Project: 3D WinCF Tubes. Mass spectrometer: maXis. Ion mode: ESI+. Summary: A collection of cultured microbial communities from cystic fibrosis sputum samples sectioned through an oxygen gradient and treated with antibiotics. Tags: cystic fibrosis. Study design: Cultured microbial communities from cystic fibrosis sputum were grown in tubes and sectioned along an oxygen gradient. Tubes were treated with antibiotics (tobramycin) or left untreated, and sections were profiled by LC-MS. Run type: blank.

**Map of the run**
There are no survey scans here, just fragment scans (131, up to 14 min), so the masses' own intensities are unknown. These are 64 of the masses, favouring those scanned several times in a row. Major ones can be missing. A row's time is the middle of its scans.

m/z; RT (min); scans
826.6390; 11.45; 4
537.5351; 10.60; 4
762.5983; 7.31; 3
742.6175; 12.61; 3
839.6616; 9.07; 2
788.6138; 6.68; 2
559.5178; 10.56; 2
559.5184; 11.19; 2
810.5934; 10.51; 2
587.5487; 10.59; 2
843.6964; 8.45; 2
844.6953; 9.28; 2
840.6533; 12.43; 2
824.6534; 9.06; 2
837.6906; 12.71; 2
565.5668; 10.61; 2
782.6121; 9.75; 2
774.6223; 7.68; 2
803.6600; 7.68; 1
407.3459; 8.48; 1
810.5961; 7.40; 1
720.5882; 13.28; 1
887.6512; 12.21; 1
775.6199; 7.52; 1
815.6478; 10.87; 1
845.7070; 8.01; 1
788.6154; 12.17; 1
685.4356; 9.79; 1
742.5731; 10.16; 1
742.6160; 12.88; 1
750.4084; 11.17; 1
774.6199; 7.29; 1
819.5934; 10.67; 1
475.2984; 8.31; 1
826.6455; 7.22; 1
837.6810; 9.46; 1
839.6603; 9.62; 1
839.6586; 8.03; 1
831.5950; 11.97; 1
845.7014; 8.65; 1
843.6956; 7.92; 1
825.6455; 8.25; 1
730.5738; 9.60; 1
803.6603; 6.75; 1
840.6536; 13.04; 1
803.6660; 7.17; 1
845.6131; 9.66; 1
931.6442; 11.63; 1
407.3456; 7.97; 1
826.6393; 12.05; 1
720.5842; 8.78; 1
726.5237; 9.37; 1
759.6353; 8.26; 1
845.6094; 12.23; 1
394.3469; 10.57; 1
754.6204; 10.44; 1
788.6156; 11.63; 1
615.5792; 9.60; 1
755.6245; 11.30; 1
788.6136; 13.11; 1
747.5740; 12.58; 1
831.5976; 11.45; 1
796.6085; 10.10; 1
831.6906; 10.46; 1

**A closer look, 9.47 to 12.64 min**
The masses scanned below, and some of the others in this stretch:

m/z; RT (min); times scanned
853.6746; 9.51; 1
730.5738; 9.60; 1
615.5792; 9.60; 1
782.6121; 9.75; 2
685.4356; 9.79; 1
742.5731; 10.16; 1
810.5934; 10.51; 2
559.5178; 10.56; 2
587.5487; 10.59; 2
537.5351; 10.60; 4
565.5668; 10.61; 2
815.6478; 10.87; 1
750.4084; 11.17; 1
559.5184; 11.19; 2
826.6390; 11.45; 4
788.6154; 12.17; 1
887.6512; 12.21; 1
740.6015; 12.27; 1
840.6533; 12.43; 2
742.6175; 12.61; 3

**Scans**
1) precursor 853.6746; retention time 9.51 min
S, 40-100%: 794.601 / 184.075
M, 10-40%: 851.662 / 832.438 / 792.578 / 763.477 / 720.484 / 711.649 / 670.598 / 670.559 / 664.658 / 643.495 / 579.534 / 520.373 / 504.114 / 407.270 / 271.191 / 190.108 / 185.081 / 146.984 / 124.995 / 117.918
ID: Tentative composition C47H95N2NaO7P+. This ion alone may not settle the call.
Assigned peaks: 794.601: C44H86NNaO7P+ | 664.658: C43H86NO3+ | 190.108: C8H16NO4+ | 146.984: C4H4O4P+ | 124.995: C2H2N2NaO3+

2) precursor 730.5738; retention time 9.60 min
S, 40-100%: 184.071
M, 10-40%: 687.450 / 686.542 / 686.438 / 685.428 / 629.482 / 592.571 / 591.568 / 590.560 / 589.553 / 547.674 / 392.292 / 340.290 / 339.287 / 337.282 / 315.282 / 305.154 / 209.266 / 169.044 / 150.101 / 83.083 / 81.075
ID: Tentative composition C41H81NO7P+. Likely class: Glycerophospholipids.
Assigned peaks: 686.542: C39H77NO6P+ | 591.568: C39H75O3+ | 590.560: C35H77NO3P+ | 589.553: C39H73O3+ | 339.287: C21H39O3+

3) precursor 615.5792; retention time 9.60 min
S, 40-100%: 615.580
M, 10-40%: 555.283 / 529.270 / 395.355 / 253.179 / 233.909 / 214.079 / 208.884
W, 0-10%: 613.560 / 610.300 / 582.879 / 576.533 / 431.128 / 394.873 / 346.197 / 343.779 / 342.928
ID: Tentative composition C38H76N2NaO2+. This ion alone may not settle the call.

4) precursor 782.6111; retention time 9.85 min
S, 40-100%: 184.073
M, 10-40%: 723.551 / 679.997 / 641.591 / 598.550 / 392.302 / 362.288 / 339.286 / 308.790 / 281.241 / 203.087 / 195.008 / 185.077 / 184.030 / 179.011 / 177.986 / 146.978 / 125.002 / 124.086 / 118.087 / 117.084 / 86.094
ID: Mass differences fit C2H8NO4P to 641.591. Small ions: 118.087 C5H12NO2+.

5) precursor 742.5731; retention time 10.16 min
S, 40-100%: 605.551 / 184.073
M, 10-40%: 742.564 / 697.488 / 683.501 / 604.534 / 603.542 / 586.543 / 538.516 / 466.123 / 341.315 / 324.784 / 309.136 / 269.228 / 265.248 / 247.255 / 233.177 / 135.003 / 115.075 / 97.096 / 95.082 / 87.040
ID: Tentatively the lipid PC O-34:3 (C42H80NO7P, [M+H]+).
Assigned peaks: 742.564: precursor | 683.501: C39H72O7P+ | 605.551: C39H73O4+ | 603.542: C36H76O4P+ | 538.516: C34H68NO3+ | 115.075: C6H11O2+

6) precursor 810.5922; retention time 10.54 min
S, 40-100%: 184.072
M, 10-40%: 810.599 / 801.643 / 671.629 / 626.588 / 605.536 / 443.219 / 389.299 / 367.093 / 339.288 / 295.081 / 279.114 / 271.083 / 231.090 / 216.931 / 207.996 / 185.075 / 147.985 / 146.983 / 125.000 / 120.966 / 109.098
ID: Probably PC 38:4, C46H84NO8P, as [M+H]+. This scan alone may not settle the call.
Assigned peaks: 810.599: precursor | 671.629: C45H83O3+ | 626.588: C42H76NO2+ | 339.288: C21H39O3+ | 146.983: C4H4O4P+ | 125.000: C2H6O4P+

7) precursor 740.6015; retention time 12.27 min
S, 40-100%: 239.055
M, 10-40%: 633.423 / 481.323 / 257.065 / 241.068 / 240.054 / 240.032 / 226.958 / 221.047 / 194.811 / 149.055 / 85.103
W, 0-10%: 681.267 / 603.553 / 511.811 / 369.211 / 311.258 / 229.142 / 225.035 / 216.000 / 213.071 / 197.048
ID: Tentative composition C43H82NO8+.
Assigned peaks: 603.553: C36H75O6+ | 311.258: C19H35O3+ | 257.065: C11H13O7+ | 241.068: C11H13O6+ | 239.055: C11H11O6+ | 229.142: C12H21O4+

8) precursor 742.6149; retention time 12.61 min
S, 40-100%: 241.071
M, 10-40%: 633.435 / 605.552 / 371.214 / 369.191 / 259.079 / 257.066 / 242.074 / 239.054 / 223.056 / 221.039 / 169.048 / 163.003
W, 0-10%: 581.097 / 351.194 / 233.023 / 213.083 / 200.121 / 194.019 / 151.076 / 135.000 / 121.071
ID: Tentative composition C43H84NO8+. This scan alone may not settle the call.
Assigned peaks: 605.552: C39H73O4+ | 369.191: C19H29O7+ | 259.079: C11H15O7+ | 257.066: C11H13O7+ | 241.071: C11H13O6+ | 239.054: C11H11O6+ | 169.048: C8H9O4+ | 151.076: C9H11O2+

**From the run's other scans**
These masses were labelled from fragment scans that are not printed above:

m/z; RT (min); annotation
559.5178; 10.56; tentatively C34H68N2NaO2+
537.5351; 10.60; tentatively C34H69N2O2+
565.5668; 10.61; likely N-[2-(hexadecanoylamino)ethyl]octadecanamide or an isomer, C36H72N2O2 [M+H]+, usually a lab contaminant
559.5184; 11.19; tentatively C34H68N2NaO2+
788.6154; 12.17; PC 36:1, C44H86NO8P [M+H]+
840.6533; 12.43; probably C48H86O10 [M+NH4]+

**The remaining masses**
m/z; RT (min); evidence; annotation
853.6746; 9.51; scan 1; tentatively C47H95N2NaO7P+
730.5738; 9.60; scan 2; tentatively C41H81NO7P+
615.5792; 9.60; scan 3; tentatively C38H76N2NaO2+
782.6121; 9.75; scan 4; unlabelled
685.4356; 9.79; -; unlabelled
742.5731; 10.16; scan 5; tentatively PC O-34:3, C42H80NO7P [M+H]+
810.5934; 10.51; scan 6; likely PC 38:4, C46H84NO8P [M+H]+
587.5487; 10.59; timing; probably [M+Na]+ of the molecule that gives 565.5668 (likely N-[2-(hexadecanoylamino)ethyl]octadecanamide or an isomer), usually a lab contaminant
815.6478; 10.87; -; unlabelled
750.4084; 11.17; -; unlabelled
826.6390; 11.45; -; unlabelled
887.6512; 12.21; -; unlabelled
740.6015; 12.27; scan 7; tentatively C43H82NO8+
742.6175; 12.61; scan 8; tentatively C43H84NO8+

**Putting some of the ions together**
- At 10.61 min, 2 masses probably come from one molecule, likely N-[2-(hexadecanoylamino)ethyl]octadecanamide or an isomer (C36H72N2O2), usually a lab contaminant: 565.5668 [M+H]+ and 587.5487 [M+Na]+.